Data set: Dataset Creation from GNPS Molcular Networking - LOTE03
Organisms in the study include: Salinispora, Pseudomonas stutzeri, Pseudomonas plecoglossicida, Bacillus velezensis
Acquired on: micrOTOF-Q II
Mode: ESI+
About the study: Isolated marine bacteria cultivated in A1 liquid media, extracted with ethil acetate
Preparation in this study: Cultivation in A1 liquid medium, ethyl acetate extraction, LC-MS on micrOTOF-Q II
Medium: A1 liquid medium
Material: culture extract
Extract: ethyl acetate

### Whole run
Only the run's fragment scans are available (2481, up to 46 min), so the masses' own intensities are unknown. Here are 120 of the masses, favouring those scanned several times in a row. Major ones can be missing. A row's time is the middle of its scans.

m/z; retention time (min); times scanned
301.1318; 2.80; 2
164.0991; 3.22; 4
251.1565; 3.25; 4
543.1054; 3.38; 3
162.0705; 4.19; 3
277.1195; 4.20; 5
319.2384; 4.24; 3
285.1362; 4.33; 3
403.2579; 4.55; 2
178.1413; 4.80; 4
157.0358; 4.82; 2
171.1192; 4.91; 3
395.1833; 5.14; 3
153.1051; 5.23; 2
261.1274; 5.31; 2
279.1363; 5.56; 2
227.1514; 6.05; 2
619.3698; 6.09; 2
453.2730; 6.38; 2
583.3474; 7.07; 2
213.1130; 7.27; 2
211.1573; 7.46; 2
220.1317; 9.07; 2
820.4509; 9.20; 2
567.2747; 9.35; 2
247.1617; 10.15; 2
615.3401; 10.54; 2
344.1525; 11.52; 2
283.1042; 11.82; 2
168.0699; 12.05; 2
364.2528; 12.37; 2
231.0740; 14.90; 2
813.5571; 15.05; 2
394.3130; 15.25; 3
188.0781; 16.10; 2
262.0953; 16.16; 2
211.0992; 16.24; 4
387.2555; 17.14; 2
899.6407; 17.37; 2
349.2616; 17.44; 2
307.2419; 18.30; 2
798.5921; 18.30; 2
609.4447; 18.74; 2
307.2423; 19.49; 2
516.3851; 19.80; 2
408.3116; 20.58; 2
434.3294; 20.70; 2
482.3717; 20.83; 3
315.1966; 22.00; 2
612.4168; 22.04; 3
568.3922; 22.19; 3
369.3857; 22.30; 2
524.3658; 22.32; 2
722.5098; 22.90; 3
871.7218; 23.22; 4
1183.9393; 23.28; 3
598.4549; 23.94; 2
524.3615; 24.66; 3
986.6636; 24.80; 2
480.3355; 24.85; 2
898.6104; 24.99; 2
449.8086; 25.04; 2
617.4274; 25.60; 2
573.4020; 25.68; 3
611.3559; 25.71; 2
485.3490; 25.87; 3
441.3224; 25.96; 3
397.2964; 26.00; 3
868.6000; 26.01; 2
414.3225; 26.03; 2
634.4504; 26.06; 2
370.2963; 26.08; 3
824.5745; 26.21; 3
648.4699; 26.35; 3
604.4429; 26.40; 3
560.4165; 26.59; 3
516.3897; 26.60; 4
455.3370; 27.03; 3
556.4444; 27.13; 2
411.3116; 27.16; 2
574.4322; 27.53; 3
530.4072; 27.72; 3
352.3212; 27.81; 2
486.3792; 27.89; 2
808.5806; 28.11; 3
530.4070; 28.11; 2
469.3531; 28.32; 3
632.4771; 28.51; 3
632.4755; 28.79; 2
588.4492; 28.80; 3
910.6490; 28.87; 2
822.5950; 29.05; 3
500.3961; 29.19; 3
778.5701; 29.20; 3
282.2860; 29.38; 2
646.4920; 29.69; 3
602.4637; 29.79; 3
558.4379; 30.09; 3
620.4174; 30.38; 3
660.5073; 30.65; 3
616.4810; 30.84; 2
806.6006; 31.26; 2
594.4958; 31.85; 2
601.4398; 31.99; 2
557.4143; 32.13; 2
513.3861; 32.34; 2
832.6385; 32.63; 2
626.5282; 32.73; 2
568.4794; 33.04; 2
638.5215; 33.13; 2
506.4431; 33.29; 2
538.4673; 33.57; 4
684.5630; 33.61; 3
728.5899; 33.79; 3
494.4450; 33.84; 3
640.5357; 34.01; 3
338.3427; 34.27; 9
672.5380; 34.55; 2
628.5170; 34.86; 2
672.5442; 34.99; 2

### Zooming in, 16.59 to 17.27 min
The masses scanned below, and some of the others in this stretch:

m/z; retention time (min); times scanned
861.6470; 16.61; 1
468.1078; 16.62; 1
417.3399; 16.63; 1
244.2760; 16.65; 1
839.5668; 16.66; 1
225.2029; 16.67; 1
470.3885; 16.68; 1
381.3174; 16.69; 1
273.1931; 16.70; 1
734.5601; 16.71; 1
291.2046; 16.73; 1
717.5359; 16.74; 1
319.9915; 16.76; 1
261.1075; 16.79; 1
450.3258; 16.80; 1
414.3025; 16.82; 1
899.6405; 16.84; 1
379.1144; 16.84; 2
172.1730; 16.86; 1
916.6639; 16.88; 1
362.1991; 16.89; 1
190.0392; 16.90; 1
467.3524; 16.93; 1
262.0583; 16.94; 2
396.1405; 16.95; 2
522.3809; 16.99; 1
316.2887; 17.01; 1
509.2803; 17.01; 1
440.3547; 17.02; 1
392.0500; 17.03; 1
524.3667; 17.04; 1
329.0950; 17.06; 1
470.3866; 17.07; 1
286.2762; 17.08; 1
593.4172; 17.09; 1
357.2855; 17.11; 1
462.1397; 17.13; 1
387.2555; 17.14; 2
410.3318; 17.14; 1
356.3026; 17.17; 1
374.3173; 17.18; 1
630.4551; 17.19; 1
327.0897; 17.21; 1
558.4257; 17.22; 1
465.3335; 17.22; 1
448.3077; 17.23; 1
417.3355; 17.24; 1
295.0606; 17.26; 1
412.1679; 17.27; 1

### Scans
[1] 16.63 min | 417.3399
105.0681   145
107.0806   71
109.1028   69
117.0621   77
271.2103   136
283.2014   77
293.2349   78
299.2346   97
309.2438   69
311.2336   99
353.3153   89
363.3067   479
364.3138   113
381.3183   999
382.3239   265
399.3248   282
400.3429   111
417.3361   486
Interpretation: Ion formula probably C27H45O3+. Confidence 0.81.
Ranked candidates for C27H44O3 [M+H]+:
  epoxy-7alpha-hydroxycholesterol, CC(CCC1OC1(C)C)C1CCC2C3C(O)C=C4CC(O)CCC4(C)C3CCC12C: 0.16
  CC(CCCC(C)(C)O)C1CCC2C3=CC=C4CC(O)CC(O)C4(C)C3CCC21C: 0.10
  other: 0.74
Peaks:
  m/z 417.3361 precursor
  m/z 399.3248 C27H43O2+ (H2O lost)
  m/z 381.3183 C27H41O+ (2 H2O lost)
  m/z 363.3067 C27H39+ (3 H2O lost)
  m/z 309.2438 C19H33O3+
  m/z 299.2346 C21H31O+
  m/z 109.1028 C8H13+

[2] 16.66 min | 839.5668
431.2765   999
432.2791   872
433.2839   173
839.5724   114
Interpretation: Composition C48H80NaO10+; not identified further. Confidence 0.99.

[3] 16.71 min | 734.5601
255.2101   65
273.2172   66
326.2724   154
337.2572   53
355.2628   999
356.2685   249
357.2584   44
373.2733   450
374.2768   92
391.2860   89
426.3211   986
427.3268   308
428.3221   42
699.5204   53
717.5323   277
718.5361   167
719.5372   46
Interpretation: Candidate ion formulas, none certain: C41H77NNaO8+ 0.08. Neutral losses: NH3 to 717.5323.

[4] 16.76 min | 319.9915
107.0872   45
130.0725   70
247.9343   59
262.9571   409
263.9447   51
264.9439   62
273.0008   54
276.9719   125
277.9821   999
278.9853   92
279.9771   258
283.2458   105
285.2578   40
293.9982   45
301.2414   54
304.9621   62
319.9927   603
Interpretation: Reads as inorganic or metal-containing ion. Confidence 0.80.

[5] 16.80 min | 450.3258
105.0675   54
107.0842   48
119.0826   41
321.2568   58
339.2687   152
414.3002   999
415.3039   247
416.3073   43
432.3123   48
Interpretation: Composition C26H44NO5+; not identified further. Confidence 1.00.
Peaks:
  m/z 432.3123 C26H42NO4+ (H2O lost)
  m/z 414.3002 C26H40NO3+ (2 H2O lost)
  m/z 339.2687 C24H35O+
  m/z 321.2568 C24H33+
  m/z 107.0842 C8H11+

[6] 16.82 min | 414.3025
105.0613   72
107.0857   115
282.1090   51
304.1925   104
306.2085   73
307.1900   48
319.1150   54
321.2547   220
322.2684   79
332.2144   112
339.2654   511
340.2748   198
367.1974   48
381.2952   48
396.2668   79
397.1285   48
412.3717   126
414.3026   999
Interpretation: Ion formula probably C26H40NO3+. This scan alone may not settle the call. Confidence 0.88.
Ranked candidates for C26H41NO4 [M+H-H2O]+:
  CC(CCC(=O)NCC(=O)O)C1CCC2C3CC=C4CC(O)CCC4(C)C3CCC12C: 0.12
  other: 0.88
Peaks:
  m/z 414.3026 precursor
  m/z 339.2654 C24H35O+ (C2H5NO2 lost)
  m/z 321.2547 C24H33+ (C2H7NO3 lost)
  m/z 306.2085 C18H28NO3+
  m/z 304.1925 C18H26NO3+
  m/z 107.0857 C8H11+

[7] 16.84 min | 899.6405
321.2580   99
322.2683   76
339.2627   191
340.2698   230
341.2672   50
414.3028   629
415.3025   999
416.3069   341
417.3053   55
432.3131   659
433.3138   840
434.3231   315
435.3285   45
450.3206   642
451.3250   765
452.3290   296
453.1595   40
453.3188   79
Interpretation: Composition C52H87N2O10+; not identified further. Confidence 1.00. Likely class: Steroids and steroid derivatives.
Peaks:
  m/z 432.3131 C26H42NO4+
  m/z 414.3028 C26H40NO3+
  m/z 339.2627 C19H35N2O3+
  m/z 321.2580 C24H33+

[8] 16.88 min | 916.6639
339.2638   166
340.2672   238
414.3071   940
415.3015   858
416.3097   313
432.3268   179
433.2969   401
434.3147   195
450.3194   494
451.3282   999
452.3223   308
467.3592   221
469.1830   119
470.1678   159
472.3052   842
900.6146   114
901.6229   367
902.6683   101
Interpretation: Composition C52H90N3O10+; not identified further. This ion alone may not settle the call. Confidence 0.93.
Peaks:
  m/z 452.3223 C22H46NO8+
  m/z 433.2969 C26H41O5+
  m/z 340.2672 C23H34NO+
  m/z 339.2638 C19H35N2O3+

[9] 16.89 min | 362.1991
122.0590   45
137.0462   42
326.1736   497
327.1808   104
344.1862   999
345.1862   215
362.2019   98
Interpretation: Ion formula probably C18H29NNaO5+. Confidence 0.53.
Peaks:
  m/z 344.1862 C18H27NNaO4+ (H2O lost)
  m/z 137.0462 C4H9O5+

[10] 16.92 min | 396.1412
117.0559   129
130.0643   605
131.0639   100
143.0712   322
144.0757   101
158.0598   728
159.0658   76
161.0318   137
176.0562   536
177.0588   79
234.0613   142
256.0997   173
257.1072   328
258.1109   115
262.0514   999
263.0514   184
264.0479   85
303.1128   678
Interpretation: Candidate ion formulas, none certain: C17H22N3O8+ 0.27; C21H22N3O3S+ 0.14.

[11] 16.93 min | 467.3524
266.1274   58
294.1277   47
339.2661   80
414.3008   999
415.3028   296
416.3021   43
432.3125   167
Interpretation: Likely formula C26H43NO5 ([M+NH4]+, ion C26H47N2O5+). Confidence 0.96.
Ranked candidates for C26H43NO5 [M+NH4]+:
  Glycohyodeoxycholic acid, CC(CCC(=O)NCC(=O)O)C1CCC2C3CC(O)C4CC(O)CCC4(C)C3CCC12C: 0.24
  glycodeoxycholic acid, CC(CCC(=O)NCC(=O)O)C1CCC2C3CCC4CC(O)CCC4(C)C3CC(O)C12C: 0.23
  other: 0.53
Peaks:
  m/z 432.3125 C26H42NO4+ (H2O + NH3 lost)
  m/z 414.3008 C26H40NO3+ (2 H2O + NH3 lost)

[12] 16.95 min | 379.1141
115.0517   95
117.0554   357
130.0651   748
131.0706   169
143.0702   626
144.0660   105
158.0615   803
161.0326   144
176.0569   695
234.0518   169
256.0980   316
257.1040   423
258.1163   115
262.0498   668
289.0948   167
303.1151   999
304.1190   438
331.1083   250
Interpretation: Neutral losses: CH4S to 331.1083.

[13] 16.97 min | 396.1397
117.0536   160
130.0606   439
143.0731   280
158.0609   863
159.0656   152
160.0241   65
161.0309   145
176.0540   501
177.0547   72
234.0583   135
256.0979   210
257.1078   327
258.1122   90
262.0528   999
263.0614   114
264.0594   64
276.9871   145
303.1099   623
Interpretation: Candidate ion formulas, none certain: C21H22N3O3S+ 0.45. By mass alone: 117.0536 C5H9O3+.

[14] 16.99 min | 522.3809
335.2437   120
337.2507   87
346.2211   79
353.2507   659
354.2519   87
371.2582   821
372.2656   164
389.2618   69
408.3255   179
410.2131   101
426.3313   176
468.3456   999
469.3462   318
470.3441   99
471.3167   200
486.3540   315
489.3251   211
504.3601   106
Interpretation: Likely formula C30H51NO6 ([M+H]+, ion C30H52NO6+). Some main peaks are unassigned, so the spectrum may be mixed.

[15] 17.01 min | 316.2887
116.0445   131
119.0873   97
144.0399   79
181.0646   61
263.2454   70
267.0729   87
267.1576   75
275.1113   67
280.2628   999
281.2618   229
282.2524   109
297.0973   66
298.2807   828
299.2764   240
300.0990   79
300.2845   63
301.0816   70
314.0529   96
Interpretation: Ion formula probably C18H38NO3+. This scan alone may not settle the call.

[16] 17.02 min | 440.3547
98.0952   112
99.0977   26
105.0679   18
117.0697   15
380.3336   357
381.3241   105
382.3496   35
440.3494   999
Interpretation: Likely formula C29H45NO2 ([M+H]+, ion C29H46NO2+). This scan alone may not settle the call. Confidence 0.87.
Peaks:
  m/z 440.3494 precursor
  m/z 382.3496 C27H44N+ (C2H2O2 lost)
  m/z 380.3336 C27H42N+ (C2H4O2 lost)
  m/z 117.0697 C9H9+
  m/z 98.0952 C6H12N+

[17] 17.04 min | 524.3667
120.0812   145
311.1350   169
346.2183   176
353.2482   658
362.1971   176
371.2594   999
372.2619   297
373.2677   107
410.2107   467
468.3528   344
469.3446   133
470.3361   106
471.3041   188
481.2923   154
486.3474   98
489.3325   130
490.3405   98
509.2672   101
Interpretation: Neutral losses: H2O + NH3 to 489.3325, 3 H2O to 470.3361.

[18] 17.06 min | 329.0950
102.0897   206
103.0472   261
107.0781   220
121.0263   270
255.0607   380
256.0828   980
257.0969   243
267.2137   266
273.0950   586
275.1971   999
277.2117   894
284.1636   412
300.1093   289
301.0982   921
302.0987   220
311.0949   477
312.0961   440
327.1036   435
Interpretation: Neutral losses: CO to 301.0982.

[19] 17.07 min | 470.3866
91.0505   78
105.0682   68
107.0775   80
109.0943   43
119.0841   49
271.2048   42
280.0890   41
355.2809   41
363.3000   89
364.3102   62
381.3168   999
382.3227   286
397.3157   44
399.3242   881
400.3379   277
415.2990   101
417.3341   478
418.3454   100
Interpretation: Tentatively 5beta-Bufol, CC(CCCC(C)(O)CO)C1CCC2C3C(O)CC4CC(O)CCC4(C)C3CC(O)C12C or a related isomer (C27H48O5, [M+NH4]+). Confidence 0.54.
Ranked candidates for C27H48O5 [M+NH4]+:
  5beta-Bufol, CC(CCCC(C)(O)CO)C1CCC2C3C(O)CC4CC(O)CCC4(C)C3CC(O)C12C: 0.14
  5alpha-cholestan-3beta,6alpha,8beta,15alpha,24S-triol, CC(C)C(O)CCC(C)C1CC(O)C2C1(C)CCC1C3(C)CCC(O)CC3C(O)CC12O: 0.06
  5b-Cholestane-3a,7a,12a,24,25-pentol, CC(CCC(O)C(C)(C)O)C1CCC2C3C(O)CC4CC(O)CCC4(C)C3CC(O)C12C: 0.06
  5b-Cholestane-3a,7a,12a,23R,25-pentol, CC(CC(O)CC(C)(C)O)C1CCC2C3C(O)CC4CC(O)CCC4(C)C3CC(O)C12C: 0.04
  CC(C)C(O)CCC(C)C1CC(O)C2C3C(O)C(O)C4CC(O)CCC4(C)C3CCC12C: 0.04
  other: 0.66
Peaks:
  m/z 417.3341 C27H45O3+ (2 H2O + NH3 lost)
  m/z 399.3242 C27H43O2+
  m/z 381.3168 C27H41O+
  m/z 364.3102 C19H42NO5+
  m/z 355.2809 C21H39O4+
  m/z 119.0841 C9H11+
  m/z 105.0682 C8H9+

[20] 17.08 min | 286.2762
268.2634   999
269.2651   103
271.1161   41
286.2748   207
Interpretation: Candidate ion formulas, none certain: C17H36NO2+ 0.61. The first would be C17H35NO2 as [M+H]+. Neutral losses: H2O to 268.2634.

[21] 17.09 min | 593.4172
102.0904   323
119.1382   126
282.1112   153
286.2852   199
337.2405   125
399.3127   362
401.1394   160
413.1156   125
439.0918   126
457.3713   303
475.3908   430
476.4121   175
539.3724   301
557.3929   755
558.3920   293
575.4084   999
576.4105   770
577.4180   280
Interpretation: Candidate ion formulas, none certain: C33H57N2O7+ 0.40. Neutral losses: H2O to 575.4084, 2 H2O to 557.3929.

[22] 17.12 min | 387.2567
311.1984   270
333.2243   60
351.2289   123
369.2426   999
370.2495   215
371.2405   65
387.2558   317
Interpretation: Ion formula probably C24H35O4+. Confidence 0.60.
Ranked candidates for C24H34O4 [M+H]+:
  3,12-Dioxo-5beta-chol-14-en-24-oic Acid, CC(CCC(=O)O)C1CC=C2C3CCC4CC(=O)CCC4(C)C3CC(=O)C21C: 0.10
  12alpha-hydroxy-3-oxochola-4,6-dien-24-oate, CC(CCC(=O)O)C1CCC2C3C=CC4=CC(=O)CCC4(C)C3CC(O)C12C: 0.09
  1,7-Dioxo-5beta-chol-2-en-24-oic acid, CC(CCC(=O)O)C1CCC2C3C(=O)CC4CC=CC(=O)C4(C)C3CCC12C: 0.08
  3,12-Dioxochol-4-en-24-oic Acid, CC(CCC(=O)O)C1CCC2C3CCC4=CC(=O)CCC4(C)C3CC(=O)C12C: 0.06
  other: 0.67
Peaks:
  m/z 387.2558 precursor
  m/z 369.2426 C24H33O3+ (H2O lost)
  m/z 351.2289 C24H31O2+ (2 H2O lost)
  m/z 333.2243 C24H29O+ (3 H2O lost)
  m/z 311.1984 C21H27O2+ (C3H8O2 lost)

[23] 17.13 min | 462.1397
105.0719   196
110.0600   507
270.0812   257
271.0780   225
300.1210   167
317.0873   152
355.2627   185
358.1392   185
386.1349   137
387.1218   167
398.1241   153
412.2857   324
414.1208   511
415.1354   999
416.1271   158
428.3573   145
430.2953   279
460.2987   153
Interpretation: Candidate ion formulas, none certain: C26H24NO5S+ 0.09. Neutral losses: CH2O2 + H2O to 398.1241.

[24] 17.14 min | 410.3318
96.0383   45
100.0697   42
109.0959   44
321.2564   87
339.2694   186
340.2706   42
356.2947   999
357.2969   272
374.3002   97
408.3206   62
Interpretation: Candidate ion formulas, none certain: C24H44NO4+ 0.19.

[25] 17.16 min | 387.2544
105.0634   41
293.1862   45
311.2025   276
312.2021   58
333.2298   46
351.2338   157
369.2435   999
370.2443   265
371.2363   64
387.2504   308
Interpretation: Neutral losses: H2O to 369.2435, 2 H2O to 351.2338.

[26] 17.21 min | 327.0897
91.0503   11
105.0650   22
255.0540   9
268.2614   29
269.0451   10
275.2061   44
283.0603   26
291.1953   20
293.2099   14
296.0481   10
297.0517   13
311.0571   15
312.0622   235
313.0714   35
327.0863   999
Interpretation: Likely formula C18H14O6 ([M+H]+, ion C18H15O6+). This scan alone may not settle the call. Confidence 0.74.
Peaks:
  m/z 327.0863 precursor
  m/z 313.0714 C17H13O6+ (CH2 lost)
  m/z 311.0571 C17H11O6+ (CH4 lost)
  m/z 283.0603 C16H11O5+ (C2H4O lost)
  m/z 269.0451 C15H9O5+ (C3H6O lost)

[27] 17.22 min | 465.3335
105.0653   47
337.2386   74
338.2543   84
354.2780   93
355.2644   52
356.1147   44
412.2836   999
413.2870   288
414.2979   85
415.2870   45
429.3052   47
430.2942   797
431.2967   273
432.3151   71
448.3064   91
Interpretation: Likely formula C26H41NO5 ([M+NH4]+, ion C26H45N2O5+). Confidence 0.93.
Peaks:
  m/z 448.3064 C26H42NO5+ (NH3 lost)
  m/z 430.2942 C26H40NO4+ (H2O + NH3 lost)
  m/z 412.2836 C26H38NO3+ (2 H2O + NH3 lost)
  m/z 355.2644 C24H35O2+
  m/z 354.2780 C24H36NO+
  m/z 337.2386 C20H33O4+
  m/z 105.0653 C3H9N2O2+

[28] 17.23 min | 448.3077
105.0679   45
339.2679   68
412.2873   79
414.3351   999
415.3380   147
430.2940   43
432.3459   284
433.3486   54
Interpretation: Elutes with scan 27, and the two masses fit one molecule, C26H41NO5, as [M+NH4]+ there and [M+H]+ here. The ion is then C26H42NO5+.

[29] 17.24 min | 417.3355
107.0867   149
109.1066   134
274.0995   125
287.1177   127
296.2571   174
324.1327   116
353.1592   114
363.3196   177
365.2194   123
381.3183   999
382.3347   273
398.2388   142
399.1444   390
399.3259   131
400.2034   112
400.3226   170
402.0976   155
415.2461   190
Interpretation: Ion formula probably C27H45O3+. Some main peaks are unassigned, so the spectrum may be mixed.

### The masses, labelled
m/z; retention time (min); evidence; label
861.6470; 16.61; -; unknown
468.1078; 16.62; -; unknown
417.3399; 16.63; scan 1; tentatively C27H45O3+
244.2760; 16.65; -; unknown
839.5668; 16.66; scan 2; C48H80NaO10+
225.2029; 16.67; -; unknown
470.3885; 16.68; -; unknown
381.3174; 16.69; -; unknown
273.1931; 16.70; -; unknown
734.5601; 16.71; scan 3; unknown
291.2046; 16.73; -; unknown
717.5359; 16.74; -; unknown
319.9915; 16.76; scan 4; probably an inorganic or metal-containing ion
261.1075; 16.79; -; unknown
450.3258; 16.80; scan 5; C26H44NO5+
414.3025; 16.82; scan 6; tentatively C26H40NO3+
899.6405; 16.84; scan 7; C52H87N2O10+
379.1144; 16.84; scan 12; unknown
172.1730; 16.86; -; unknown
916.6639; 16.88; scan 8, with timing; probably [2M+NH4]+ of the molecule that gives 467.3524 (C26H43NO5)
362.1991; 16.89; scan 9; tentatively C18H29NNaO5+
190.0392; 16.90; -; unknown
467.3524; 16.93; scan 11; probably C26H43NO5 [M+NH4]+
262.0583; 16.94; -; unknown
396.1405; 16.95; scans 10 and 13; unknown
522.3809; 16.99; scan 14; probably C30H51NO6 [M+H]+ (the spectrum may be mixed)
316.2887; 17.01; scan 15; tentatively C18H38NO3+
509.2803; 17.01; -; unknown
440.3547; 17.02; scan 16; probably C29H45NO2 [M+H]+
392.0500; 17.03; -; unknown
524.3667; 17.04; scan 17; unknown
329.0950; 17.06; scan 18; unknown
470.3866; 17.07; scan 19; tentatively 5beta-Bufol or an isomer, C27H48O5 [M+NH4]+
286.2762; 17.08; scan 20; unknown
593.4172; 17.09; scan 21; unknown
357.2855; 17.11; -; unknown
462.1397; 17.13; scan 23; unknown
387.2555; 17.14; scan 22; tentatively C24H35O4+
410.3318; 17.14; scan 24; unknown
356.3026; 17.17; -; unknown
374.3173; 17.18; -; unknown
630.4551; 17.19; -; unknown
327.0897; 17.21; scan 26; probably C18H14O6 [M+H]+
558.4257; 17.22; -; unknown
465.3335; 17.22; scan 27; probably C26H41NO5 [M+NH4]+
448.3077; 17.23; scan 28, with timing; probably [M+H]+ of the molecule that gives 465.3335 (C26H41NO5)
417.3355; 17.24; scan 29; tentatively C27H45O3+ (the spectrum may be mixed)
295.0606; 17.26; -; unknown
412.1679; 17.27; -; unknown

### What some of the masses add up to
- At 16.93 min, 2 masses probably come from one molecule, C26H43NO5: 467.3524 [M+NH4]+ and 916.6639 [2M+NH4]+.
- At 17.22 min, 2 masses probably come from one molecule, C26H41NO5: 465.3335 [M+NH4]+ and 448.3077 [M+H]+.